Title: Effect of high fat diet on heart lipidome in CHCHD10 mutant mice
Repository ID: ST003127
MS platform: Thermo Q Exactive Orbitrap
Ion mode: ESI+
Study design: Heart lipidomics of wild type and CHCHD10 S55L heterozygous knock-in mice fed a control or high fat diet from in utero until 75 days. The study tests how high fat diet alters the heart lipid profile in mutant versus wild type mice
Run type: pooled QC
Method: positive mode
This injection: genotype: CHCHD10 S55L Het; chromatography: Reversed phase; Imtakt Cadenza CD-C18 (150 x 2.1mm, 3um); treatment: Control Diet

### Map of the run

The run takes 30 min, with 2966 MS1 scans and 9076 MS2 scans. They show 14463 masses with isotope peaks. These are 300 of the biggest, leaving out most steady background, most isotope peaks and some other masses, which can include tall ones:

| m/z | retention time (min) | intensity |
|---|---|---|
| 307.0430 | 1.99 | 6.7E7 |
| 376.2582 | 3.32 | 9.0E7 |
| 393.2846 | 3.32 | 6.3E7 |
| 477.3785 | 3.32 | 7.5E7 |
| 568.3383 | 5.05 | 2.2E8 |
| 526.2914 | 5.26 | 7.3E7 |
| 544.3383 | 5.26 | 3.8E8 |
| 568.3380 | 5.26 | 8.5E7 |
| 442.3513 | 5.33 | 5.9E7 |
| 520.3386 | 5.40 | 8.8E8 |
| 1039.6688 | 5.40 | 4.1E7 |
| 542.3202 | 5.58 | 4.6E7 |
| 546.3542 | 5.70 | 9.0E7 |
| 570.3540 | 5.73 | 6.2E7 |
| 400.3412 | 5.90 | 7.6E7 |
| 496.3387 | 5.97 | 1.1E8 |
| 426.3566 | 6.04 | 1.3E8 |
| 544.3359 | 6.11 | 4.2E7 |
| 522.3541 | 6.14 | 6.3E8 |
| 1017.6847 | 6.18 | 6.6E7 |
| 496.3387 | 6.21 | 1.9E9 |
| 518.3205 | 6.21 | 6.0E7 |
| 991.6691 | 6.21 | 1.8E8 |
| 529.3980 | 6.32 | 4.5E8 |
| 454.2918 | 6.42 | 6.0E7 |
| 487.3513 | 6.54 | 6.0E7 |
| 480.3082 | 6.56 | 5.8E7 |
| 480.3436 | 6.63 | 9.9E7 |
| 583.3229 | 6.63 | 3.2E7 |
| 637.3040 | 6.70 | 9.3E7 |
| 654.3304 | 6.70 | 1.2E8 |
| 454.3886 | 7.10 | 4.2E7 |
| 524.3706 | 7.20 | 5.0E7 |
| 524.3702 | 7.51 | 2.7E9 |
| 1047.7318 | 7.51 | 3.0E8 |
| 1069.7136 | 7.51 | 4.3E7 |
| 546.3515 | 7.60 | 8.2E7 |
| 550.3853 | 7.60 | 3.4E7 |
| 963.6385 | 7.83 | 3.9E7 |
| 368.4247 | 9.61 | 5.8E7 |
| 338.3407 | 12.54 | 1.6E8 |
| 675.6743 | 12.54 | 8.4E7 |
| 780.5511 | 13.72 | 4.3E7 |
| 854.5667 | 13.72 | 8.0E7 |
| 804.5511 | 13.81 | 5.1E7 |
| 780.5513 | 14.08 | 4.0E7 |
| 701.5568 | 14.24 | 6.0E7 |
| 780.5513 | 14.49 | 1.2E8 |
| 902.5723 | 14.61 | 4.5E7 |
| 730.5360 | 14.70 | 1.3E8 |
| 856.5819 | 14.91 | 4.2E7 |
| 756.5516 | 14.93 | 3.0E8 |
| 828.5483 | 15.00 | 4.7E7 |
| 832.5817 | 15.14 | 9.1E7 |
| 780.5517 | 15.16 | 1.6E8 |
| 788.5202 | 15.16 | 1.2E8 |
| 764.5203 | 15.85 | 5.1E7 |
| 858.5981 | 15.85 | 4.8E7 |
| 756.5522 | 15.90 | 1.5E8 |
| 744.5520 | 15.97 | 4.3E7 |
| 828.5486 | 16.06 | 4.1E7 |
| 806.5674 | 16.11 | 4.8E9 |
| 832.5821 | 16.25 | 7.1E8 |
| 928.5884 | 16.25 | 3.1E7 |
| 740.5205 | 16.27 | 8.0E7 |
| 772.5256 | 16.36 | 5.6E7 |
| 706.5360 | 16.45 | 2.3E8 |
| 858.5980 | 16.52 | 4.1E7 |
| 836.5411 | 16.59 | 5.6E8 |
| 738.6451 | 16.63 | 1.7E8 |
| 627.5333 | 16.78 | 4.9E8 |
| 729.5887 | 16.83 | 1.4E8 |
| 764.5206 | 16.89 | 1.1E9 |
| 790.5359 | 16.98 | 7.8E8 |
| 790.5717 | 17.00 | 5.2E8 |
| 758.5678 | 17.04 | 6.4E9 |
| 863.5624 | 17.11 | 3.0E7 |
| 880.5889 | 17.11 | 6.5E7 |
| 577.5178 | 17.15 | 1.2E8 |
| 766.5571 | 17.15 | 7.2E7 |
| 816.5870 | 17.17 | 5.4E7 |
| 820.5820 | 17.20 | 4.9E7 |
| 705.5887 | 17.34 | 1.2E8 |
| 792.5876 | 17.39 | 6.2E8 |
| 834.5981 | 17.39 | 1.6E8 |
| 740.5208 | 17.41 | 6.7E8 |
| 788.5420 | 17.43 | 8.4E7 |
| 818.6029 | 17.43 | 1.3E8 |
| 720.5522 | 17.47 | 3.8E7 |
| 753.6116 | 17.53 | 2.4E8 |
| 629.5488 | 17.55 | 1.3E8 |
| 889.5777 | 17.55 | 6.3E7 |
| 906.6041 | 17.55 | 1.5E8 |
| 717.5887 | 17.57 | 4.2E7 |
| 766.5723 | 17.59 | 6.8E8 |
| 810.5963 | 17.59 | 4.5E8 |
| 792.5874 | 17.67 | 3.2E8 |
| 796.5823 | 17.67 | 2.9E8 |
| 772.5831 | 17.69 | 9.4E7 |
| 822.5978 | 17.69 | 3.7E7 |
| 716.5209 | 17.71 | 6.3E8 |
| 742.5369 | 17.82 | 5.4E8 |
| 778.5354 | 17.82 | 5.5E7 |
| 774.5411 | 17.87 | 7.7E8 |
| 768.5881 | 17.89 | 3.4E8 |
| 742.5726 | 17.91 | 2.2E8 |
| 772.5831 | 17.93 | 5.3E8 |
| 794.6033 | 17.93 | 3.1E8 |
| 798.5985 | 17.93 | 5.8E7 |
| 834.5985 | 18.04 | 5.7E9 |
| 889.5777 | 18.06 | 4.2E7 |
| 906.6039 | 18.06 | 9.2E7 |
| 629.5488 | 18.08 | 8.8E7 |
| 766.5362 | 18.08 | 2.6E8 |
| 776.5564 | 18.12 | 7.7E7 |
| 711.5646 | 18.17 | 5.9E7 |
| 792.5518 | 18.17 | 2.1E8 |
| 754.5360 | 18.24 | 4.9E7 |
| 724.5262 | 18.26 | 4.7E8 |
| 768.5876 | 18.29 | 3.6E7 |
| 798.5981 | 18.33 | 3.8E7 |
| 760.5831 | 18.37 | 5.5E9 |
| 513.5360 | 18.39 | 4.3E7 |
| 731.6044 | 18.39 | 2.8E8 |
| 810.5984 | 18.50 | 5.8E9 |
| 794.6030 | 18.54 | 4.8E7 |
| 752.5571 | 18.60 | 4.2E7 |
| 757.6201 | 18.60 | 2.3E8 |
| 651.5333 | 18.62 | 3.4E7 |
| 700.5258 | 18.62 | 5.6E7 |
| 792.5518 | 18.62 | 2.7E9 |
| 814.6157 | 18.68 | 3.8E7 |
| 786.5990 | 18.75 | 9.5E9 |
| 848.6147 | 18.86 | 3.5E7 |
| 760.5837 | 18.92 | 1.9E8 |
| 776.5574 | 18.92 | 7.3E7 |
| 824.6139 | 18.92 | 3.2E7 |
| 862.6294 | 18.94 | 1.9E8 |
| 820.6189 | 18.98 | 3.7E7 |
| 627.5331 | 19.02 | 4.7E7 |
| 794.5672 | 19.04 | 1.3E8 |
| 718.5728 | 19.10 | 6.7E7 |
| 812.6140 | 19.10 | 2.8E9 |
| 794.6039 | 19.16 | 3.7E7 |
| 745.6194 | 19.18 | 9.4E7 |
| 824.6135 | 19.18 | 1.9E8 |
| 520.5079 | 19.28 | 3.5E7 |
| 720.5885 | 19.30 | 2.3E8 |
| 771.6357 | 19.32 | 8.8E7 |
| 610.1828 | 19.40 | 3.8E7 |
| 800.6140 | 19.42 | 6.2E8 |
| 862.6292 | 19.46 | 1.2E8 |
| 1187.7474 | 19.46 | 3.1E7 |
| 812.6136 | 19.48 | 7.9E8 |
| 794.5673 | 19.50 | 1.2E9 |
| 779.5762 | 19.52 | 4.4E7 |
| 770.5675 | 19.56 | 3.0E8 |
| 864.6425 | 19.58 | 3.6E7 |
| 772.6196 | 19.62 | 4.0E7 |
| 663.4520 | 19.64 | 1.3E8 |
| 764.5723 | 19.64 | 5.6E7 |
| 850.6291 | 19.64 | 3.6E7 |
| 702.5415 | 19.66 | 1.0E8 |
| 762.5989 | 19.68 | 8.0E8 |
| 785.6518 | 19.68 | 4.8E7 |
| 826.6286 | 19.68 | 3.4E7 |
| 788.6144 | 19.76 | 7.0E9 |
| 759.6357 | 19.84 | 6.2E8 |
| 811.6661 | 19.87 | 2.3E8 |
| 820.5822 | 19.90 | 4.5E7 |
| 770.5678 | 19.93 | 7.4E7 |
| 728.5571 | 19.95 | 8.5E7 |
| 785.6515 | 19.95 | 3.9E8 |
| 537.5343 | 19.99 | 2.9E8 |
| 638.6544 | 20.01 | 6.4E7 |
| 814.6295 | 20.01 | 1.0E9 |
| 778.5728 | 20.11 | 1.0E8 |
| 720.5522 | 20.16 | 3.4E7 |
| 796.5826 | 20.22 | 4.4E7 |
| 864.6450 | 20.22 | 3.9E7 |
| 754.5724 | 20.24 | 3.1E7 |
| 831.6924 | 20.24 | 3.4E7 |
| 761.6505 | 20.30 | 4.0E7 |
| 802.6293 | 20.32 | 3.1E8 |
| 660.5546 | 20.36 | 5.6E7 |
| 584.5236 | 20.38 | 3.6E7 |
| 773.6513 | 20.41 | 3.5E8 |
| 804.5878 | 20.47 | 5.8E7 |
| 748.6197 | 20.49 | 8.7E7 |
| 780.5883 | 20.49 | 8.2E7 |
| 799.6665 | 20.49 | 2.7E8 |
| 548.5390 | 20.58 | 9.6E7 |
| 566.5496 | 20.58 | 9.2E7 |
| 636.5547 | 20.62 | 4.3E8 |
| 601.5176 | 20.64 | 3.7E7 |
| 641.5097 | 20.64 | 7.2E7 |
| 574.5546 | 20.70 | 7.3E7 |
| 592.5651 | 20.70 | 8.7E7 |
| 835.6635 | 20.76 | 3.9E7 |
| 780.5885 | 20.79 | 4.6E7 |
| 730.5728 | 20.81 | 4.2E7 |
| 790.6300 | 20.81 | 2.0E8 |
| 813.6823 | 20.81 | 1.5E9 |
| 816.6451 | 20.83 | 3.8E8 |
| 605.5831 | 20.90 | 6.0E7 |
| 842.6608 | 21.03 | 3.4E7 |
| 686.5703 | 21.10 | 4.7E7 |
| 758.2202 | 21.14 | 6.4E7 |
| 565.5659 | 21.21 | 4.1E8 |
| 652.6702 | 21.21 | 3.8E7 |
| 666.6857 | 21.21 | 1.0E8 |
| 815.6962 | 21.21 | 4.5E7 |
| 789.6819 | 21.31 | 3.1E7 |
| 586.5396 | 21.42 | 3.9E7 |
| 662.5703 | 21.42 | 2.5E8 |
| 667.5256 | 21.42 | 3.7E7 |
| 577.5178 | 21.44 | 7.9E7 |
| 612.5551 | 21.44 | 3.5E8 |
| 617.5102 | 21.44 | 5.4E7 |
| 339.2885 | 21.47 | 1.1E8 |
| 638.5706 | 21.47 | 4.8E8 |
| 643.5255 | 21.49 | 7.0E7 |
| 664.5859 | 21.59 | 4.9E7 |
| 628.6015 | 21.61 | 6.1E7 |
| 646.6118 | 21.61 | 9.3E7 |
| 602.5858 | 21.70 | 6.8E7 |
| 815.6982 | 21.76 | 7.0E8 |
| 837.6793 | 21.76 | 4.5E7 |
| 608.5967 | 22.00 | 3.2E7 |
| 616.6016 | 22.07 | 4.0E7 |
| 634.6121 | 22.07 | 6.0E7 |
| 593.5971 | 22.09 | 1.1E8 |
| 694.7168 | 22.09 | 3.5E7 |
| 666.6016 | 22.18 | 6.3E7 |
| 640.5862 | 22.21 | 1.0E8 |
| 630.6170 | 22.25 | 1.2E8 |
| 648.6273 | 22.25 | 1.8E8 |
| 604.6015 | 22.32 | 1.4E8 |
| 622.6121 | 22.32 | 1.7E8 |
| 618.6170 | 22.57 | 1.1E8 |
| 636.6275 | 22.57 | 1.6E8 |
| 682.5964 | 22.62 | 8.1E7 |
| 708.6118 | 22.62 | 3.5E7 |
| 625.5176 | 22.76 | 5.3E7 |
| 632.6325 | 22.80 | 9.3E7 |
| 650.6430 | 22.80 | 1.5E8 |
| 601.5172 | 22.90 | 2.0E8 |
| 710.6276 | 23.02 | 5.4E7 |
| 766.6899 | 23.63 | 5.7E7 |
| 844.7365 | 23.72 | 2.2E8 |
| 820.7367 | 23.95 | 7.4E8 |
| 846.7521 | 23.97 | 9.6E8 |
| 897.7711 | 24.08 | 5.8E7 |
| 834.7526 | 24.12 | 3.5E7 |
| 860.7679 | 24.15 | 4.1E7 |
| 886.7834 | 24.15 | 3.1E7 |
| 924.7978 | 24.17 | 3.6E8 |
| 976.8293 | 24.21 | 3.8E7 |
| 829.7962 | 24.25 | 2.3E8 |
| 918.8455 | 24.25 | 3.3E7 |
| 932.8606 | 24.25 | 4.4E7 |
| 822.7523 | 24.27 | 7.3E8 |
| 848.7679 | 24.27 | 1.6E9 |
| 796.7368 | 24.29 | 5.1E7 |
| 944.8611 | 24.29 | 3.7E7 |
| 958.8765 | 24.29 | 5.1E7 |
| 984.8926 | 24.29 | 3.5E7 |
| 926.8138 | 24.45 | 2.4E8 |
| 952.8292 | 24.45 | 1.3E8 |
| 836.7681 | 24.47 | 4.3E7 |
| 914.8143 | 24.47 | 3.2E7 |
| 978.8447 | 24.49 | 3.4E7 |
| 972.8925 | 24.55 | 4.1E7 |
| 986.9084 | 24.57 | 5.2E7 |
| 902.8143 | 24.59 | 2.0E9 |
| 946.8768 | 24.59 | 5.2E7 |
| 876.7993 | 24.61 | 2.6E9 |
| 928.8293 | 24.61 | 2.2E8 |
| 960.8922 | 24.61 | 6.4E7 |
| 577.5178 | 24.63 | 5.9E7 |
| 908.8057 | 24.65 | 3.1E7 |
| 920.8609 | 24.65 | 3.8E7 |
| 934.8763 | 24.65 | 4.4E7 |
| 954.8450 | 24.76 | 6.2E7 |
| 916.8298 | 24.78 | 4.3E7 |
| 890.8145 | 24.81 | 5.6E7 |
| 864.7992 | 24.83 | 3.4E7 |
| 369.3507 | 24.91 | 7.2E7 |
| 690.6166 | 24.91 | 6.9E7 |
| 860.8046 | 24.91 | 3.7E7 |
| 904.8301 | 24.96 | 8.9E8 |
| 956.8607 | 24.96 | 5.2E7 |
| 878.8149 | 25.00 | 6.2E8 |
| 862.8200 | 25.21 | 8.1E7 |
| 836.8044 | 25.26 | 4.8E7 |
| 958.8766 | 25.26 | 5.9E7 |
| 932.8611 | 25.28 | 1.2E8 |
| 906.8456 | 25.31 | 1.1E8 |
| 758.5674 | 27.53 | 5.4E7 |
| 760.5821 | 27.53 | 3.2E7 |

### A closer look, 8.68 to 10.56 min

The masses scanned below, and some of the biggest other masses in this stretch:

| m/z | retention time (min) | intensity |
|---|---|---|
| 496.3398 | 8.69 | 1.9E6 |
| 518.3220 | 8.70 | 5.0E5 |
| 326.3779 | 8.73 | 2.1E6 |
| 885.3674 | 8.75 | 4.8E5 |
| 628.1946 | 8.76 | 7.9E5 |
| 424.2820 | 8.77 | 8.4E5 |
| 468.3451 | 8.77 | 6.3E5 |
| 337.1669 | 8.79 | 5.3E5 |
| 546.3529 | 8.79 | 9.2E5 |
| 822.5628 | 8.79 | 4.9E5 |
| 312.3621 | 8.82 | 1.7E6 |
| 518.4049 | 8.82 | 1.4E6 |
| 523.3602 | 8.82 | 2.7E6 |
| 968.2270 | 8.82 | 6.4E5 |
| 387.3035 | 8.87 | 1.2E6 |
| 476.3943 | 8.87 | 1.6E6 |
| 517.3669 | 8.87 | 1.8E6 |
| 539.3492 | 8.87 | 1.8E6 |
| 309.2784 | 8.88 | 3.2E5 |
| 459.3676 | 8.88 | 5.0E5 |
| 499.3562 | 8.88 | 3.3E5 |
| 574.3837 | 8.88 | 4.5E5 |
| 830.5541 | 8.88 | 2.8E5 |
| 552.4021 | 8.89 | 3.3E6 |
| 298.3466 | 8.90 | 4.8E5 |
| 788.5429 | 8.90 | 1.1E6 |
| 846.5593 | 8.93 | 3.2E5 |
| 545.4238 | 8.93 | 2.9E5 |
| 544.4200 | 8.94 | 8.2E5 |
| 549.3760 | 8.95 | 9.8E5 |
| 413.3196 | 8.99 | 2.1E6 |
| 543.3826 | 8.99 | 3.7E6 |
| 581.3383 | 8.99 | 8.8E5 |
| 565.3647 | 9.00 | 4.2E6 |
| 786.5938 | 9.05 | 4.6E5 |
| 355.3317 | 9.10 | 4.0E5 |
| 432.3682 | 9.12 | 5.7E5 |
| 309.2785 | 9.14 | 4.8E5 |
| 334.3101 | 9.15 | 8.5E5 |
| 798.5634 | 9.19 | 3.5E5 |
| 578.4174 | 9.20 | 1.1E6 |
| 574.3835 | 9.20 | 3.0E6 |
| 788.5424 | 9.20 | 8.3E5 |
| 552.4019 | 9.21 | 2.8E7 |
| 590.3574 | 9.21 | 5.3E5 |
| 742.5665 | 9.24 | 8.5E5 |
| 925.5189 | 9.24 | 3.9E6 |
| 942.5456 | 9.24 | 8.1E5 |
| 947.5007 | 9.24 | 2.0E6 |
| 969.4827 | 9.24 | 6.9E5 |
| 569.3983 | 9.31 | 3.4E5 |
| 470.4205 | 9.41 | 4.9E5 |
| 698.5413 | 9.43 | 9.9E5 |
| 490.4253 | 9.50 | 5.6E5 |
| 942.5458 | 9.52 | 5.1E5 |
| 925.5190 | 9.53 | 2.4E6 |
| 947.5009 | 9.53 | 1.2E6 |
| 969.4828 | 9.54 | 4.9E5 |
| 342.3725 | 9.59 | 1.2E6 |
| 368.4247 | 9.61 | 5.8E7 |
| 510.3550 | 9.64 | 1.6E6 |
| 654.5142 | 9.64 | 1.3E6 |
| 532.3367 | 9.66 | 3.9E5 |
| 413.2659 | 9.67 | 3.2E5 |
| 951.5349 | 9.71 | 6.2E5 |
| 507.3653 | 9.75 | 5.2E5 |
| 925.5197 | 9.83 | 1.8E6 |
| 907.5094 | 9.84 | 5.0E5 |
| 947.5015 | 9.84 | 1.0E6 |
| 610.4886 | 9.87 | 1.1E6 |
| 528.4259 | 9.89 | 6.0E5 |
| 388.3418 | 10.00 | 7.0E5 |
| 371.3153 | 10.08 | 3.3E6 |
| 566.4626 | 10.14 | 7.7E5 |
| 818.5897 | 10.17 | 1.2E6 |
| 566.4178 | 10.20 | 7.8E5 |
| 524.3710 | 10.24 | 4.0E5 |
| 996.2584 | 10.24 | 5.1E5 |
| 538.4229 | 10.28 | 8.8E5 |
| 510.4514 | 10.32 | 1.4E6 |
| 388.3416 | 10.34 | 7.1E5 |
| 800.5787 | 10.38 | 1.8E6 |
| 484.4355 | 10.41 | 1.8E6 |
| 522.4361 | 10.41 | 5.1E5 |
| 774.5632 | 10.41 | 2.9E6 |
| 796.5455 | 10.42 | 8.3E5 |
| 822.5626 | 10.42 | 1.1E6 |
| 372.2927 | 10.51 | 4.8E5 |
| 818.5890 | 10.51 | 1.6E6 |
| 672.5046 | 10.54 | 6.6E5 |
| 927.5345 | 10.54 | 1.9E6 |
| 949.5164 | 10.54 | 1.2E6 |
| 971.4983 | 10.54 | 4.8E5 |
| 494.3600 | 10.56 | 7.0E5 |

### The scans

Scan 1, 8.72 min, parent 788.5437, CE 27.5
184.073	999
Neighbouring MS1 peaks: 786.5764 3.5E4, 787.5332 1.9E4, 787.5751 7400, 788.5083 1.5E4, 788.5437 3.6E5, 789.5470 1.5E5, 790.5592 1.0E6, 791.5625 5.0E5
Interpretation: [M+H-H2O]+ of C42H80NO11P; a weak lead is CCCCCCCCCCCCCC(=O)OC(COC(=O)CCCCCCC1C(O)CC(O)C1C=CC(O)CCCCC)COP(=O)([O-])OCC[N+](C)(C)C or something close to it. Confidence 0.51. Class: Glycerophospholipids.

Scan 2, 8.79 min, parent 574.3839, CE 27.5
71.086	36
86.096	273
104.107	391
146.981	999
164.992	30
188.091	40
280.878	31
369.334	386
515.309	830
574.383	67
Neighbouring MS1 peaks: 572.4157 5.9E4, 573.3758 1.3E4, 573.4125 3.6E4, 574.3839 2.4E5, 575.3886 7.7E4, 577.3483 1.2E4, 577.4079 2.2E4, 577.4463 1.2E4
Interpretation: Ion C28H58NNaO7P+, likely [M+Na]+ of C28H58NO7P; structure open. Confidence 0.87. Class: Glycerophospholipids.
Structure candidates for C28H58NO7P [M+Na]+, most likely first: 0.25 CC(C)CCCCCCCCCCCCCC(C)CC(=O)OCC(O)COP(=O)([O-])OCC[N+](C)(C)C; 0.08 CCCCCCCCCCCCCCCCOC(C)(C)C(COP(=O)([O-])OCC[N+](C)(C)C)OC(C)=O; 0.67 something else
Peaks: 86.096 C5H12N+; 104.107 C5H14NO+; 146.981 C2H5NaO4P+; 369.334 C23H45O3+; 515.309 C25H49NaO7P+ loss of C3H9N; 574.383 precursor

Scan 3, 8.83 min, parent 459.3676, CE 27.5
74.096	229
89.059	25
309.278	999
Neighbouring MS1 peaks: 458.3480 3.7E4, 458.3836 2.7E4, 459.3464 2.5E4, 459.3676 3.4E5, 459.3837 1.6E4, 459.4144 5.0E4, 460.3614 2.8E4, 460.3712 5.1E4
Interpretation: Tentatively the lipid FA 18:1 ester of tetraethylene glycol (C26H50O6, [M+H]+). Confidence 0.53.
Peaks: 309.278 C20H37O2+

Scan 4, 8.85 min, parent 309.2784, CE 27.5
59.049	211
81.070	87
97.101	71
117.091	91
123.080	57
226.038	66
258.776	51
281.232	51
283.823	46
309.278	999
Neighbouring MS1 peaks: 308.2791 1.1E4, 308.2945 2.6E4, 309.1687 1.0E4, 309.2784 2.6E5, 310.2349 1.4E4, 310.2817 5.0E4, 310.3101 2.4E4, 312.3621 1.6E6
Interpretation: Appears at about the same time as scan 3, whose fragments include this mass, so it may be a piece broken off in the ion source. Without that clue: Ion formula probably C20H37O2+. Confidence 0.81.
Peaks: 59.049 C3H7O+; 81.070 C6H9+; 97.101 C7H13+; 117.091 C6H13O2+; 123.080 C8H11O+; 309.278 precursor

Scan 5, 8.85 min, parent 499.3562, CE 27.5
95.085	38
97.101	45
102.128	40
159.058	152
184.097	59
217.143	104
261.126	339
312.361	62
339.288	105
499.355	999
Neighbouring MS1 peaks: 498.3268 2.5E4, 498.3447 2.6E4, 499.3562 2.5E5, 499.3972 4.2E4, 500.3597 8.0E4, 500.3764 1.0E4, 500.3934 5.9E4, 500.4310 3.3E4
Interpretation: Ion formula probably C27H51N2O4S+. Another ion of the same compound would help confirm this. Confidence 0.68.
Peaks: 95.085 C7H11+; 97.101 C7H13+; 102.128 C6H16N+; 159.058 C6H11N2OS+; 184.097 C9H14NO3+; 217.143 C11H21O4+; 312.361 C21H46N+; 339.288 C21H39O3+; 499.355 precursor

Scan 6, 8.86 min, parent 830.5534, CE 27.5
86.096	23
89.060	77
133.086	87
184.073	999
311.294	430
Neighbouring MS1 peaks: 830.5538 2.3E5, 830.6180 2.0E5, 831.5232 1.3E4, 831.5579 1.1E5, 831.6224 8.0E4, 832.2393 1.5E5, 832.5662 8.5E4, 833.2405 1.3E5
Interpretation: Fragments with one fitting formula: 133.086 C6H13O3+, 89.060 C4H9O2+.

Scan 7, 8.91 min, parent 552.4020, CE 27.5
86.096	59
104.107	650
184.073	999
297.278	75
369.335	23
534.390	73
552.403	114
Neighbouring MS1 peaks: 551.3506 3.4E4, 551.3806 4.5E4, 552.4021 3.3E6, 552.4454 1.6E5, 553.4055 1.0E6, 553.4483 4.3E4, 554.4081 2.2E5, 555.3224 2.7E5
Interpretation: Appears at about the same time as scan 2, and the two masses fit one molecule, C28H58NO7P, as [M+Na]+ there and [M+H]+ here. lysophosphatidylcholine; LPC 20:0; C28H58NO7P; [M+H]+.
Peaks: 86.096 C5H12N+; 104.107 C5H14NO+; 297.278 C19H37O2+; 534.390 C28H57NO6P+ loss of H2O; 552.403 precursor

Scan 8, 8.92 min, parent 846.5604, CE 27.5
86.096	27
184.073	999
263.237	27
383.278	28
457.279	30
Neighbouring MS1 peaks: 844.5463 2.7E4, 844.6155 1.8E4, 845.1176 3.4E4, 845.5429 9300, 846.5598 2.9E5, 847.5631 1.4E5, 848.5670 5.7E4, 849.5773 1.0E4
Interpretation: Probably PC 40:8;O, C48H80NO9P, as [M+H]+. Confidence 0.71.

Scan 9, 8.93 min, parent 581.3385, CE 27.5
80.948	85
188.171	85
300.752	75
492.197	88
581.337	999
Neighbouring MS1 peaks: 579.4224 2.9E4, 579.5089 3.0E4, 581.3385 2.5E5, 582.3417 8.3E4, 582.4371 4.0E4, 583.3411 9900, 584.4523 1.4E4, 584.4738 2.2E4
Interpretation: Ion formula probably C29H54KN2O5S+. Another ion of the same compound would help confirm this.

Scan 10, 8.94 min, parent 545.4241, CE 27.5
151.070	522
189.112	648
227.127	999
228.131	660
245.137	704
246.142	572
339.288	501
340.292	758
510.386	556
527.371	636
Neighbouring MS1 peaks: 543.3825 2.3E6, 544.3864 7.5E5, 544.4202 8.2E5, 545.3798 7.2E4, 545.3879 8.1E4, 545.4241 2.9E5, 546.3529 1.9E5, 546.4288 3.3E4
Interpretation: Precursor loses H2O + NH3 to 510.386.

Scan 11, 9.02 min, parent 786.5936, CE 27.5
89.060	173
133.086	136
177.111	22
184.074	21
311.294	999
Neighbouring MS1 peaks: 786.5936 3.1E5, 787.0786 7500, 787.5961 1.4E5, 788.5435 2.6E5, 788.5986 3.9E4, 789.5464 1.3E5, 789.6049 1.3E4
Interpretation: [M+NH4]+ of C40H80O13; a weak lead is CCCCCCCCCCCCCCCCCC(=O)OCCOCCOCCOCCOCCOCCOCCOCCOCCOCCOCCO or something close to it. Confidence 0.67. Class: Fatty Acyls.
Peaks: 89.060 C4H9O2+; 133.086 C6H13O3+; 311.294 C20H39O2+

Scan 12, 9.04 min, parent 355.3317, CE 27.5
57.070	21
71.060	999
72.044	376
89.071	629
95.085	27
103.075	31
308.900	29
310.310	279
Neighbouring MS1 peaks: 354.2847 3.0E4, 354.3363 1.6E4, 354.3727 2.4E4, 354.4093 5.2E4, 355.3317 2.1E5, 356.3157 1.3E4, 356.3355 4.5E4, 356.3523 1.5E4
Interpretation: Ion C21H43N2O2+, likely [M+H]+ of C21H42N2O2; structure open. Confidence 0.79.
Peaks: 71.060 C3H7N2+; 72.044 C3H6NO+; 89.071 C3H9N2O+; 310.310 C20H40NO+ loss of CH3NO

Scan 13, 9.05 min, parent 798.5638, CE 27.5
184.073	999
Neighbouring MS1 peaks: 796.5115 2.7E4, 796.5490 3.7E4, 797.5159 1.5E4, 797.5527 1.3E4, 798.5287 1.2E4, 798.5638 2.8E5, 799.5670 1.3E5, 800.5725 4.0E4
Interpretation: Probably PC 36:4;O, C44H80NO9P, as [M+H]+. Confidence 0.77.

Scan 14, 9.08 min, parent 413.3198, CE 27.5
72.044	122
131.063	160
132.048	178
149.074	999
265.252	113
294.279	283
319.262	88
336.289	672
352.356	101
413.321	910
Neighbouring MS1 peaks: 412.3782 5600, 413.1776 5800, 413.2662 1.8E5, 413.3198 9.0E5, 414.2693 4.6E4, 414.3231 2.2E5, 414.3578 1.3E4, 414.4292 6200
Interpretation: Ion C23H45N2O2S+, likely [M+H]+ of C23H44N2O2S; structure open. Confidence 0.89.
Structure candidates for C23H44N2O2S [M+H]+, most likely first: 0.18 CCCCCCCCC=CCCCCCCCC(=O)NCCC(=O)NCCS (in silico); 0.82 something else
Peaks: 72.044 C3H6NO+; 131.063 C5H11N2S+; 132.048 C5H10NOS+; 149.074 C5H13N2OS+; 265.252 C18H33O+; 294.279 C19H36NO+; 319.262 C21H35O2+; 336.289 C21H38NO2+ loss of C2H7NS; 413.321 precursor

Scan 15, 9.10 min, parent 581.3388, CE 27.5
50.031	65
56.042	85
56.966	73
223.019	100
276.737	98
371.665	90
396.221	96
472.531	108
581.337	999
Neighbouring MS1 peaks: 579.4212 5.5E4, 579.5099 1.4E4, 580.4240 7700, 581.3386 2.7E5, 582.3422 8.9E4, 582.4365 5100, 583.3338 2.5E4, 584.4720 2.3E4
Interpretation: Ion formula probably C29H54KN2O5S+. Another ion of the same compound would help confirm this.

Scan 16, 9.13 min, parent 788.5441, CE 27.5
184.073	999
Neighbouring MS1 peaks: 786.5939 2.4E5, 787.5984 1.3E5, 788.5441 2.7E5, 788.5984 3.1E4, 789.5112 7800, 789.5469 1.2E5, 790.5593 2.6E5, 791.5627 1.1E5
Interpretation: Probably PS 36:2, C42H78NO10P, as [M+H]+. Confidence 0.82.

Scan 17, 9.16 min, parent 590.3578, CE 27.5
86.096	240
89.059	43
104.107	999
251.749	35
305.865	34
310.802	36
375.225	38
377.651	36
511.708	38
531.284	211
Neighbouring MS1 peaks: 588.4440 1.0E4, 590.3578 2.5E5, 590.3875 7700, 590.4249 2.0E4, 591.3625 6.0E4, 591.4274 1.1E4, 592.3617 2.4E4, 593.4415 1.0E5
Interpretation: Tentatively the lipid PC O-20:0 (C28H58NO7P, [M+K]+). Another ion of the same compound would help confirm this. Confidence 0.62.
Peaks: 86.096 C5H12N+; 104.107 C5H14NO+; 531.284 C25H49KO7P+ loss of C3H9N

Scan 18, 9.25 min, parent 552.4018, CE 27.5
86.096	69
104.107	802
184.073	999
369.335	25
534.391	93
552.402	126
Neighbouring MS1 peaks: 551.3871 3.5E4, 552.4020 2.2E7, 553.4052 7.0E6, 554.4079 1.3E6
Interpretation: Elutes with scan 17, and the two masses fit one molecule, C28H58NO7P, as [M+K]+ there and [M+H]+ here. [M+H]+ of LPC 20:0, C28H58NO7P (rule-based lipid annotation).
Peaks: 86.096 C5H12N+; 104.107 C5H14NO+; 534.391 C28H57NO6P+ loss of H2O; 552.402 precursor

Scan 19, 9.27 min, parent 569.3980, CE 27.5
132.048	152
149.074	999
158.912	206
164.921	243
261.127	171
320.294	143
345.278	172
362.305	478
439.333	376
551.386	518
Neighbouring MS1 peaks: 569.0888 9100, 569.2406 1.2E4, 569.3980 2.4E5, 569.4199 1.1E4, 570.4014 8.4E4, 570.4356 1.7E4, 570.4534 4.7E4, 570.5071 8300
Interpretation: Unknown.

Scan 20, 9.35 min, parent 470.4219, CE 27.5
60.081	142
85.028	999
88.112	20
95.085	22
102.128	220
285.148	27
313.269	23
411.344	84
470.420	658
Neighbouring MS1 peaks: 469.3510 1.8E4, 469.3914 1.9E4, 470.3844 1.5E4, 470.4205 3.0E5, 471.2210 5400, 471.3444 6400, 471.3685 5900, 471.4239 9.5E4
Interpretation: Probably CAR 21:0, C28H55NO4, as [M+H]+. Confidence 0.82.
Peaks: 60.081 C3H10N+; 85.028 C4H5O2+; 102.128 C6H16N+; 470.420 precursor

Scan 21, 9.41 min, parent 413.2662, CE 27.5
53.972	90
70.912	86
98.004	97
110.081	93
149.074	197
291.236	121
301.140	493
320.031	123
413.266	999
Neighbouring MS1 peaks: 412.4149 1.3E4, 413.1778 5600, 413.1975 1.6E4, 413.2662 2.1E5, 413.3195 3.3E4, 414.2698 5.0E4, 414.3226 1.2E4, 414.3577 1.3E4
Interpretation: Ion formula probably C24H38NaO4+. A better scan would help confirm this.

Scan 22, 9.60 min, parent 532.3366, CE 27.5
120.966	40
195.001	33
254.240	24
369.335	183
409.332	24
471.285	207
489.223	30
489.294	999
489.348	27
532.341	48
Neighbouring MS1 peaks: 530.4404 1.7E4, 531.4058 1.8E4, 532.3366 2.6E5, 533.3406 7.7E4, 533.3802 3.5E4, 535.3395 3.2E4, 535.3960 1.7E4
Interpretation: Tentatively the lipid LPE 20:0 (C25H52NO7P, [M+Na]+). Confidence 0.66.
Peaks: 369.335 C23H45O3+; 471.285 C23H45NaO6P+ loss of C2H7NO; 489.294 C23H47NaO7P+ loss of C2H5N; 532.341 precursor

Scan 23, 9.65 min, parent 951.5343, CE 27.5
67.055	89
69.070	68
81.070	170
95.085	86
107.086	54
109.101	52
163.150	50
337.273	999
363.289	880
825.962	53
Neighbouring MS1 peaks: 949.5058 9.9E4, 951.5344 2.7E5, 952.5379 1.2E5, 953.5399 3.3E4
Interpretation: Fragments with one fitting formula: 109.101 C8H13+, 107.086 C8H11+, 95.085 C7H11+, 81.070 C6H9+, 69.070 C5H9+, 67.055 C5H7+.

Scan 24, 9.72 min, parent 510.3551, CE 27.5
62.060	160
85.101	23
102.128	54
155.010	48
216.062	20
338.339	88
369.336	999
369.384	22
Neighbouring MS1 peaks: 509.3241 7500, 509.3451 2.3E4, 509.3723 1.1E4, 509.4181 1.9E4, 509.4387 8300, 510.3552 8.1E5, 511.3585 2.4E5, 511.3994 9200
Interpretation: Elutes with scan 22, and the two masses fit one molecule, C25H52NO7P, as [M+Na]+ there and [M+H]+ here. Lipid: LPE 20:0 (C25H52NO7P, [M+H]+). Branching and the place of the chain on the backbone are not determined.
Peaks: 62.060 C2H8NO+; 102.128 C6H16N+; 155.010 C3H8O5P+; 369.336 C23H45O3+

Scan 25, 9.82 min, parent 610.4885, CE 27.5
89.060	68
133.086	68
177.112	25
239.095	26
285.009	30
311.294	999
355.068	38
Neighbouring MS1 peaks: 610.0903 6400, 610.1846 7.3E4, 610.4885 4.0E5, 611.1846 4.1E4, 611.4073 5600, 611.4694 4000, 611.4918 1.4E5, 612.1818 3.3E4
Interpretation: Ion C32H68NO9+, likely [M+NH4]+ of C32H64O9; structure open. Confidence 0.87. Class: Fatty Acyls.
Structure candidates for C32H64O9 [M+NH4]+, most likely first: 0.46 CCCCCCCCCCCCCCCCCC(=O)OCCOCCOCCOCCOCCOCCOCCO; 0.54 something else
Peaks: 311.294 C20H39O2+

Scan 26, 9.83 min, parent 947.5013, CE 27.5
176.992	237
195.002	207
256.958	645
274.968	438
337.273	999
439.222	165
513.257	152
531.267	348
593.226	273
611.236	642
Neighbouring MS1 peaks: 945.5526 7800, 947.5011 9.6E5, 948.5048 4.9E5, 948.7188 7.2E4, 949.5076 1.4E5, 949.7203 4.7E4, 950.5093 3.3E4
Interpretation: [M+Na]+ of C45H82O15P2; a weak lead is CCCCCC=CCC=CCCCCCCCC(=O)OCC(O)COP(=O)(O)OCC(O)COP(=O)(O)OCC(O)COC(=O)CCCCCCCC=CCC=CCCCCC or something close to it. Confidence 0.63. Class: Glycerophospholipids.
Peaks: 176.992 C3H7NaO5P+; 195.002 C3H9NaO6P+; 256.958 C3H8NaO8P2+; 274.968 C3H10NaO9P2+; 337.273 C21H37O3+; 531.267 C24H45NaO9P+

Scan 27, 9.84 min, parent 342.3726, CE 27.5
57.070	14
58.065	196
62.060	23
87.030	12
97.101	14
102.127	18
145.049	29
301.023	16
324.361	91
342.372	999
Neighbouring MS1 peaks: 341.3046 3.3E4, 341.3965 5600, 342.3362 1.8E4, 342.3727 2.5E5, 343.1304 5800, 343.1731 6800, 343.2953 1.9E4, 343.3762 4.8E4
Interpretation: The ion is C22H48NO+. Confidence 0.98. Class: Organonitrogen compounds.
Peaks: 57.070 C4H9+; 58.065 C3H8N+; 62.060 C2H8NO+; 97.101 C7H13+; 102.127 C6H16N+; 324.361 C22H46N+ loss of H2O; 342.372 precursor

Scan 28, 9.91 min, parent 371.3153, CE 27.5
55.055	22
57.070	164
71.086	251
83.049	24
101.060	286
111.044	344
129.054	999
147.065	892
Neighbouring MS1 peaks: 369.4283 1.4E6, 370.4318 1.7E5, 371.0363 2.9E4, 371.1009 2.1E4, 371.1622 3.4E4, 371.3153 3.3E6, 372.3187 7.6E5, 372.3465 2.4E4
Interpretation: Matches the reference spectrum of Di(2-ethylhexyl) adipate. Formula C22H42O4, ion [M+H]+, structure CCCCC(CC)COC(=O)CCCCC(=O)OCC(CC)CCCC. Class: Lipids and lipid-like molecules > Fatty Acyls.
Peaks: 55.055 C4H7+; 57.070 C4H9+; 71.086 C5H11+; 101.060 C5H9O2+; 111.044 C6H7O2+; 129.054 C6H9O3+; 147.065 C6H11O4+

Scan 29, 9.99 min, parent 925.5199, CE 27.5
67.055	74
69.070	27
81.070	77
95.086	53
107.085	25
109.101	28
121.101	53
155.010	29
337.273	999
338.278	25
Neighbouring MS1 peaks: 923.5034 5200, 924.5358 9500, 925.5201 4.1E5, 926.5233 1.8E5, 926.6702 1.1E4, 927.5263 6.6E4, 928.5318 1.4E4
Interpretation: Elutes with scan 26, and the two masses fit one molecule, C45H82O15P2, as [M+Na]+ there and [M+H]+ here. [M+H]+ of C45H82O15P2; probably DLCL 36:4, CCCCCC=CC=CCCCCCCCCC(=O)OCC(O)COP(=O)(O)OCC(O)COP(=O)(O)OCC(O)COC(=O)CCCCCCCCC=CC=CCCCCC or a near isomer. Confidence 0.73. Class: Glycerophospholipids.
Structure candidates for C45H82O15P2 [M+H]+, most likely first: 0.39 DLCL 36:4, CCCCCC=CC=CCCCCCCCCC(=O)OCC(O)COP(=O)(O)OCC(O)COP(=O)(O)OCC(O)COC(=O)CCCCCCCCC=CC=CCCCCC; 0.61 something else
Peaks: 67.055 C5H7+; 81.070 C6H9+; 95.086 C7H11+; 121.101 C9H13+; 337.273 C21H37O3+

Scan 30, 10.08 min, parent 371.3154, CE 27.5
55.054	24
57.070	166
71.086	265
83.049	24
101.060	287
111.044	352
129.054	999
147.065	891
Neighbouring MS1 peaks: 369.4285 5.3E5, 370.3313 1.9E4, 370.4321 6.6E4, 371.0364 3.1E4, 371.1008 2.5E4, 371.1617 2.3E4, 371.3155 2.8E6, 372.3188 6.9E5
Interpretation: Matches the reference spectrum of Di(2-ethylhexyl) adipate. Formula C22H42O4, ion [M+H]+, structure CCCCC(CC)COC(=O)CCCCC(=O)OCC(CC)CCCC. Isomers are not excluded. Belongs to Lipids and lipid-like molecules / Fatty Acyls.
Peaks: 55.054 C4H7+; 57.070 C4H9+; 71.086 C5H11+; 101.060 C5H9O2+; 111.044 C6H7O2+; 129.054 C6H9O3+; 147.065 C6H11O4+

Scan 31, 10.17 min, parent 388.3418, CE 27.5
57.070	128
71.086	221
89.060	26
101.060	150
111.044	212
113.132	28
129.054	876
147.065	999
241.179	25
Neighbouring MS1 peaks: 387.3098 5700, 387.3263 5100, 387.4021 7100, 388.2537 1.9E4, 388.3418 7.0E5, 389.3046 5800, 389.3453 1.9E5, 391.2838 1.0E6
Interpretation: The ion is C22H46NO4+. Confidence 1.00. Class: Fatty Acyls.
Peaks: 57.070 C4H9+; 71.086 C5H11+; 101.060 C5H9O2+; 111.044 C6H7O2+; 129.054 C6H9O3+; 147.065 C6H11O4+

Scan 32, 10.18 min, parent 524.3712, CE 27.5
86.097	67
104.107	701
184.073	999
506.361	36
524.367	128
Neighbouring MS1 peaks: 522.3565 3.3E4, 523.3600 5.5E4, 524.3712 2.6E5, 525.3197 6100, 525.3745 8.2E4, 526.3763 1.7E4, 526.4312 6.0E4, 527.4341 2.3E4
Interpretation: Fragments are those of a lysophosphatidylcholine. Mass fits LPC 18:0, C26H54NO7P, as [M+H]+. Branching and the place of the chain on the backbone are not determined.
Peaks: 86.097 C5H12N+; 104.107 C5H14NO+; 524.367 precursor

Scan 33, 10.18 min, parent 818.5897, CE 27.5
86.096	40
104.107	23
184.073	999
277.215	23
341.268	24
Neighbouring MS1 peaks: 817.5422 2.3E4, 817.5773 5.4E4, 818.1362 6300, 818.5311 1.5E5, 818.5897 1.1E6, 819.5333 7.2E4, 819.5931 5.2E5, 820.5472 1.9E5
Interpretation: Probably PC 36:2;O2, C44H84NO10P, as [M+H]+. Confidence 0.84.
Peaks: 86.096 C5H12N+

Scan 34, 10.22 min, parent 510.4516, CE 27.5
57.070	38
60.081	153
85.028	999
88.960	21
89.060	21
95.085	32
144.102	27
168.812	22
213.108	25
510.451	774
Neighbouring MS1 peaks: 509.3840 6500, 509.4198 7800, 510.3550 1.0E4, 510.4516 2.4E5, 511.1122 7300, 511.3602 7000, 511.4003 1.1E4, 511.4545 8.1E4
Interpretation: The ion is C31H60NO4+. Confidence 0.98. Class: Fatty Acyls.
Peaks: 60.081 C3H10N+; 85.028 C4H5O2+; 510.451 precursor

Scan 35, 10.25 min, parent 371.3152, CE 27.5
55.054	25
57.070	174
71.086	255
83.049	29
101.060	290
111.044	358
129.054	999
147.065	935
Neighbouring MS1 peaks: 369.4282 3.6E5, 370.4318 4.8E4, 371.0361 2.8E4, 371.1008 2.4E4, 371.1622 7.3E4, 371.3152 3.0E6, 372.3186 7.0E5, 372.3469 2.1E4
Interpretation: Di(2-ethylhexyl) adipate, C22H42O4, [M+H]+, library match (level 2). SMILES CCCCC(CC)COC(=O)CCCCC(=O)OCC(CC)CCCC. Belongs to Fatty Acyls.
Peaks: 55.054 C4H7+; 57.070 C4H9+; 71.086 C5H11+; 101.060 C5H9O2+; 111.044 C6H7O2+; 129.054 C6H9O3+; 147.065 C6H11O4+

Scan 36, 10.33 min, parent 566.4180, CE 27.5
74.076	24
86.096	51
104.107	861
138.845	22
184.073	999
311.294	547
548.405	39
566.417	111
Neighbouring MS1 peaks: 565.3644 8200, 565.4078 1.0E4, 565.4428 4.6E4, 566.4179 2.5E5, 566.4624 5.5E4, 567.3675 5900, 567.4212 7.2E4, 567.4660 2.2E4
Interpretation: Level 3: LPC 21:0 | C29H60NO7P | [M+H]+.
Peaks: 86.096 C5H12N+; 104.107 C5H14NO+; 311.294 C20H39O2+; 566.417 precursor

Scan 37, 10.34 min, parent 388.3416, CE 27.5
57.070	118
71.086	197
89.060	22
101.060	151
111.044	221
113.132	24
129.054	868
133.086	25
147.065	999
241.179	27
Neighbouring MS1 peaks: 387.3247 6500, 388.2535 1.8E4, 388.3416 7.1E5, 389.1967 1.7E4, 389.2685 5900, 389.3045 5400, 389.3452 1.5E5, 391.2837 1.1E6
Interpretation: The ion is C22H46NO4+. Confidence 1.00. Class: Fatty Acyls.
Peaks: 57.070 C4H9+; 71.086 C5H11+; 101.060 C5H9O2+; 111.044 C6H7O2+; 129.054 C6H9O3+; 147.065 C6H11O4+

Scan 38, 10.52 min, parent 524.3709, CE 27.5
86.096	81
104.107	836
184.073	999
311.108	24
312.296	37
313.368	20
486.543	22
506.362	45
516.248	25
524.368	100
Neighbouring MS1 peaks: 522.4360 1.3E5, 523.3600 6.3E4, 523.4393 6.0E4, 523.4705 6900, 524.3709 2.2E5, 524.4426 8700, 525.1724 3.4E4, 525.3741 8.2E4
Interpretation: Lipid: LPC 18:0 (C26H54NO7P, [M+H]+). The spectrum gives chain length, not branching or attachment site.
Peaks: 86.096 C5H12N+; 104.107 C5H14NO+; 524.368 precursor

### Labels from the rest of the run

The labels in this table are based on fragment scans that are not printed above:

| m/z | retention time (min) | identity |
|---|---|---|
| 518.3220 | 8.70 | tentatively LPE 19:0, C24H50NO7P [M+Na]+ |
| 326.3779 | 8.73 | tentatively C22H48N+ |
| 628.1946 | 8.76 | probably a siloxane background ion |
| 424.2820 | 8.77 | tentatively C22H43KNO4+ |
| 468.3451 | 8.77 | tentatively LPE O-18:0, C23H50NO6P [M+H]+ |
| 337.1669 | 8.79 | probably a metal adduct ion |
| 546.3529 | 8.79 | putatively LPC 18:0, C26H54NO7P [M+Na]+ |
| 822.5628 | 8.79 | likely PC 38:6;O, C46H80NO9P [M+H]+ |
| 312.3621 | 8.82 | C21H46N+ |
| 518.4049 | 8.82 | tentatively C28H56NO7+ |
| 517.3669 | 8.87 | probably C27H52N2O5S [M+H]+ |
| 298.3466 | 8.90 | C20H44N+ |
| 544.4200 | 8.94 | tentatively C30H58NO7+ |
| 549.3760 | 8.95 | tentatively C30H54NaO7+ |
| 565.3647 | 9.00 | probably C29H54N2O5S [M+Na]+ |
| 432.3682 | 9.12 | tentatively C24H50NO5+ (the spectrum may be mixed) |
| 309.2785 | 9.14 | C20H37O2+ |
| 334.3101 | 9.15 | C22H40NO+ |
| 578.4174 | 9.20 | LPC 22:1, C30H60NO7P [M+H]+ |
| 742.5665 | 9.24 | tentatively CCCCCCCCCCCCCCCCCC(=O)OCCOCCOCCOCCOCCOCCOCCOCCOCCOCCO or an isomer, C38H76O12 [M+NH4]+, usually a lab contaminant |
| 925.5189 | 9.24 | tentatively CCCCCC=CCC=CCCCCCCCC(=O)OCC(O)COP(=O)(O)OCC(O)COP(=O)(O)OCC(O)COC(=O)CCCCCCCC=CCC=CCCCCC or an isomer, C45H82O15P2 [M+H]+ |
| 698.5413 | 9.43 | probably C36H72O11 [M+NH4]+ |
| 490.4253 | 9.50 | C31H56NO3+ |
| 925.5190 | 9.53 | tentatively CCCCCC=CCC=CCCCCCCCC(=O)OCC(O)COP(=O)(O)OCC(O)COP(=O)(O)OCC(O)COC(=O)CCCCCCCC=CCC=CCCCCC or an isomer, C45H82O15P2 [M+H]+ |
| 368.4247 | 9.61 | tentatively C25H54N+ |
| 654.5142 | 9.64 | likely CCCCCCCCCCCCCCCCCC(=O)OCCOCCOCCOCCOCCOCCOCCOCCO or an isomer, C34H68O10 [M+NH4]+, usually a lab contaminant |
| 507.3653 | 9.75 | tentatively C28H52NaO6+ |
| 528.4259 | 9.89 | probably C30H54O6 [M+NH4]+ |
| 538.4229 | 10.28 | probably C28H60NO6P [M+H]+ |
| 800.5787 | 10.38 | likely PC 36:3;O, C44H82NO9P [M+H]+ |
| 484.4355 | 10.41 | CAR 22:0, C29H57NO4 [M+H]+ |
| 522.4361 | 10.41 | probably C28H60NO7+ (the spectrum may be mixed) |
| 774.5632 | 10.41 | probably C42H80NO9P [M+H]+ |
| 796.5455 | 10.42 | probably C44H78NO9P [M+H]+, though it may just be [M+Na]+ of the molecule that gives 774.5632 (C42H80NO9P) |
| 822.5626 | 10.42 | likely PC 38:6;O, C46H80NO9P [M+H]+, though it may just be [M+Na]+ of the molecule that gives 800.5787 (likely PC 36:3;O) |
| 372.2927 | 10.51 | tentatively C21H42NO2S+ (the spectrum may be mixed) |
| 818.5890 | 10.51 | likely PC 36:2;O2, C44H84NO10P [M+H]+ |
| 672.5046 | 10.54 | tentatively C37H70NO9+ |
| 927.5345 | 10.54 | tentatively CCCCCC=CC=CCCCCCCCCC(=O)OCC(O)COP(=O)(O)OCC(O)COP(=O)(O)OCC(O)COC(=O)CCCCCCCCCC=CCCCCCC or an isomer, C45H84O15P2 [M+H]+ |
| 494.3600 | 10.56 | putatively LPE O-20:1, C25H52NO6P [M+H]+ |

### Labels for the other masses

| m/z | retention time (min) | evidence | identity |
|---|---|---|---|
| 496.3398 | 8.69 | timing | probably [M+H]+ of the molecule that gives 518.3220 (tentatively LPE 19:0) |
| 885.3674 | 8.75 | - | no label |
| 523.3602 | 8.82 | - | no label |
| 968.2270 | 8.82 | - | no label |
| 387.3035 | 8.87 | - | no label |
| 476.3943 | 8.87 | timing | probably [M+NH4]+ of the molecule that gives 459.3676 (tentatively FA 18:1 ester of tetraethylene glycol), usually a lab contaminant |
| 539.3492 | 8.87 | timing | probably [M+Na]+ of the molecule that gives 517.3669 (C27H52N2O5S) |
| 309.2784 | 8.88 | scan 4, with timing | C20H37O2+, probably an in-source fragment of the molecule that gives 459.3676 (tentatively FA 18:1 ester of tetraethylene glycol), usually a lab contaminant |
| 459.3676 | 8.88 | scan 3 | tentatively FA 18:1 ester of tetraethylene glycol, C26H50O6 [M+H]+, usually a lab contaminant |
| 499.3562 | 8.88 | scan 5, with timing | probably [M+H-H2O]+ of the molecule that gives 517.3669 (C27H52N2O5S) |
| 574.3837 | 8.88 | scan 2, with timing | probably [M+Na]+ of the molecule that gives 552.4021 (LPC 20:0) |
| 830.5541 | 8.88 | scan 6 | no label |
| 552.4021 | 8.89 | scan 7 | LPC 20:0, C28H58NO7P [M+H]+ |
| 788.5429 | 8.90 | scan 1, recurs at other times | tentatively CCCCCCCCCCCCCC(=O)OC(COC(=O)CCCCCCC1C(O)CC(O)C1C=CC(O)CCCCC)COP(=O)([O-])OCC[N+](C)(C)C or an isomer, C42H80NO11P [M+H-H2O]+ (perhaps background, or a peak's tail) |
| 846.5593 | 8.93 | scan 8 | likely PC 40:8;O, C48H80NO9P [M+H]+ |
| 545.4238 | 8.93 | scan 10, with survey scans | probably an isotope peak of 544.4200 |
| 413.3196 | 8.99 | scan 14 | probably C23H44N2O2S [M+H]+ |
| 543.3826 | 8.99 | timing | probably [M+H]+ of the molecule that gives 565.3647 (C29H54N2O5S) |
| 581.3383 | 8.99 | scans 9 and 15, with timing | probably [M+K]+ of the molecule that gives 565.3647 (C29H54N2O5S) |
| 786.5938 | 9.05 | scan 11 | tentatively CCCCCCCCCCCCCCCCCC(=O)OCCOCCOCCOCCOCCOCCOCCOCCOCCOCCOCCO or an isomer, C40H80O13 [M+NH4]+, usually a lab contaminant |
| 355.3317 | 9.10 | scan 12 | probably C21H42N2O2 [M+H]+ |
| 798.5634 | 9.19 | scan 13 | likely PC 36:4;O, C44H80NO9P [M+H]+ |
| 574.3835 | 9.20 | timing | probably [M+Na]+ of the molecule that gives 552.4019 (LPC 20:0) |
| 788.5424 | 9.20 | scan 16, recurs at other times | likely PS 36:2, C42H78NO10P [M+H]+ (perhaps background, or a peak's tail) |
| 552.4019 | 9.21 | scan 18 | LPC 20:0, C28H58NO7P [M+H]+ |
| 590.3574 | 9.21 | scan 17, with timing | probably [M+K]+ of the molecule that gives 552.4019 (LPC 20:0) |
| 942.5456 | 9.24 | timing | probably [M+NH4]+ of the molecule that gives 925.5189 (C45H82O15P2) |
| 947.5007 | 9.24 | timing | probably [M+Na]+ of the molecule that gives 925.5189 (C45H82O15P2) |
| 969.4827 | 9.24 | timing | probably [M+2Na-H]+ of the molecule that gives 925.5189 (C45H82O15P2) |
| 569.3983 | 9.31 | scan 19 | no label |
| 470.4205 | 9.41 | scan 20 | likely CAR 21:0, C28H55NO4 [M+H]+ |
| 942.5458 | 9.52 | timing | probably [M+NH4]+ of the molecule that gives 925.5190 (C45H82O15P2) |
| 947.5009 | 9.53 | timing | probably [M+Na]+ of the molecule that gives 925.5190 (C45H82O15P2) |
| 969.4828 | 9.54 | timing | probably [M+2Na-H]+ of the molecule that gives 925.5190 (C45H82O15P2) |
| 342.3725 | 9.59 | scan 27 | C22H48NO+ |
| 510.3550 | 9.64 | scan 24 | LPE 20:0, C25H52NO7P [M+H]+ |
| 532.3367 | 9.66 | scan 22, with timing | probably [M+Na]+ of the molecule that gives 510.3550 (LPE 20:0) |
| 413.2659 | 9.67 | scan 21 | tentatively C24H38NaO4+ |
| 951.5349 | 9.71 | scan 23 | no label |
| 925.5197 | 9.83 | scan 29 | likely DLCL 36:4 or an isomer, C45H82O15P2 [M+H]+ |
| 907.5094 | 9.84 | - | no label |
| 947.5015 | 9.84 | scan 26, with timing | tentatively CCCCCC=CCC=CCCCCCCCC(=O)OCC(O)COP(=O)(O)OCC(O)COP(=O)(O)OCC(O)COC(=O)CCCCCCCC=CCC=CCCCCC or an isomer, C45H82O15P2 [M+Na]+, though it may just be [M+Na]+ of the molecule that gives 925.5197 (likely DLCL 36:4 or an isomer) |
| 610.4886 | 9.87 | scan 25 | probably C32H64O9 [M+NH4]+ |
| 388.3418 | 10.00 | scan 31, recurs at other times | C22H46NO4+ (perhaps background, or a peak's tail) |
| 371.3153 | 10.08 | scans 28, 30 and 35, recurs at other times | putatively Di(2-ethylhexyl) adipate, C22H42O4 [M+H]+, usually a lab contaminant (perhaps background, or a peak's tail) |
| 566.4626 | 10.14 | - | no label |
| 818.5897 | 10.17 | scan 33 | likely PC 36:2;O2, C44H84NO10P [M+H]+ |
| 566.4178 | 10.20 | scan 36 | LPC 21:0, C29H60NO7P [M+H]+ |
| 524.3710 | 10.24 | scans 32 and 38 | LPC 18:0, C26H54NO7P [M+H]+ |
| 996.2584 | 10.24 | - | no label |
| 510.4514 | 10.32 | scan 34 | C31H60NO4+ |
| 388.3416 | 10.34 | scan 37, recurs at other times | C22H46NO4+ (perhaps background, or a peak's tail) |
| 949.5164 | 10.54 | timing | probably [M+Na]+ of the molecule that gives 927.5345 (C45H84O15P2) |
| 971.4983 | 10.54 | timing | probably [M+2Na-H]+ of the molecule that gives 927.5345 (C45H84O15P2) |

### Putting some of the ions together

- At 8.70 min, 2 masses probably come from one molecule, tentatively LPE 19:0 (C24H50NO7P): 518.3220 [M+Na]+ and 496.3398 [M+H]+.
- At 8.87 min, 3 masses probably come from one molecule, C27H52N2O5S: 517.3669 [M+H]+, 539.3492 [M+Na]+ and 499.3562 [M+H-H2O]+.
- At 8.88 min, 3 masses probably come from one molecule, tentatively FA 18:1 ester of tetraethylene glycol (C26H50O6), usually a lab contaminant: 459.3676 [M+H]+, 476.3943 [M+NH4]+ and 309.2784 fragment.
- At 8.89 min, 2 masses probably come from one molecule, LPC 20:0 (C28H58NO7P): 552.4021 [M+H]+ and 574.3837 [M+Na]+.
- At 9.00 min, 3 masses probably come from one molecule, C29H54N2O5S: 565.3647 [M+Na]+, 543.3826 [M+H]+ and 581.3383 [M+K]+.
- At 9.21 min, 3 masses probably come from one molecule, LPC 20:0 (C28H58NO7P): 552.4019 [M+H]+, 574.3835 [M+Na]+ and 590.3574 [M+K]+.
- At 9.24 min, 4 masses probably come from one molecule, tentatively CCCCCC=CCC=CCCCCCCCC(=O)OCC(O)COP(=O)(O)OCC(O)COP(=O)(O)OCC(O)COC(=O)CCCCCCCC=CCC=CCCCCC or an isomer (C45H82O15P2): 925.5189 [M+H]+, 947.5007 [M+Na]+, 942.5456 [M+NH4]+ and 969.4827 [M+2Na-H]+.
- At 9.53 min, 4 masses probably come from one molecule, tentatively CCCCCC=CCC=CCCCCCCCC(=O)OCC(O)COP(=O)(O)OCC(O)COP(=O)(O)OCC(O)COC(=O)CCCCCCCC=CCC=CCCCCC or an isomer (C45H82O15P2): 925.5190 [M+H]+, 947.5009 [M+Na]+, 942.5458 [M+NH4]+ and 969.4828 [M+2Na-H]+.
- At 9.64 min, 2 masses probably come from one molecule, LPE 20:0 (C25H52NO7P): 510.3550 [M+H]+ and 532.3367 [M+Na]+.
- At 10.54 min, 3 masses probably come from one molecule, tentatively CCCCCC=CC=CCCCCCCCCC(=O)OCC(O)COP(=O)(O)OCC(O)COP(=O)(O)OCC(O)COC(=O)CCCCCCCCCC=CCCCCCC or an isomer (C45H84O15P2): 927.5345 [M+H]+, 949.5164 [M+Na]+ and 971.4983 [M+2Na-H]+.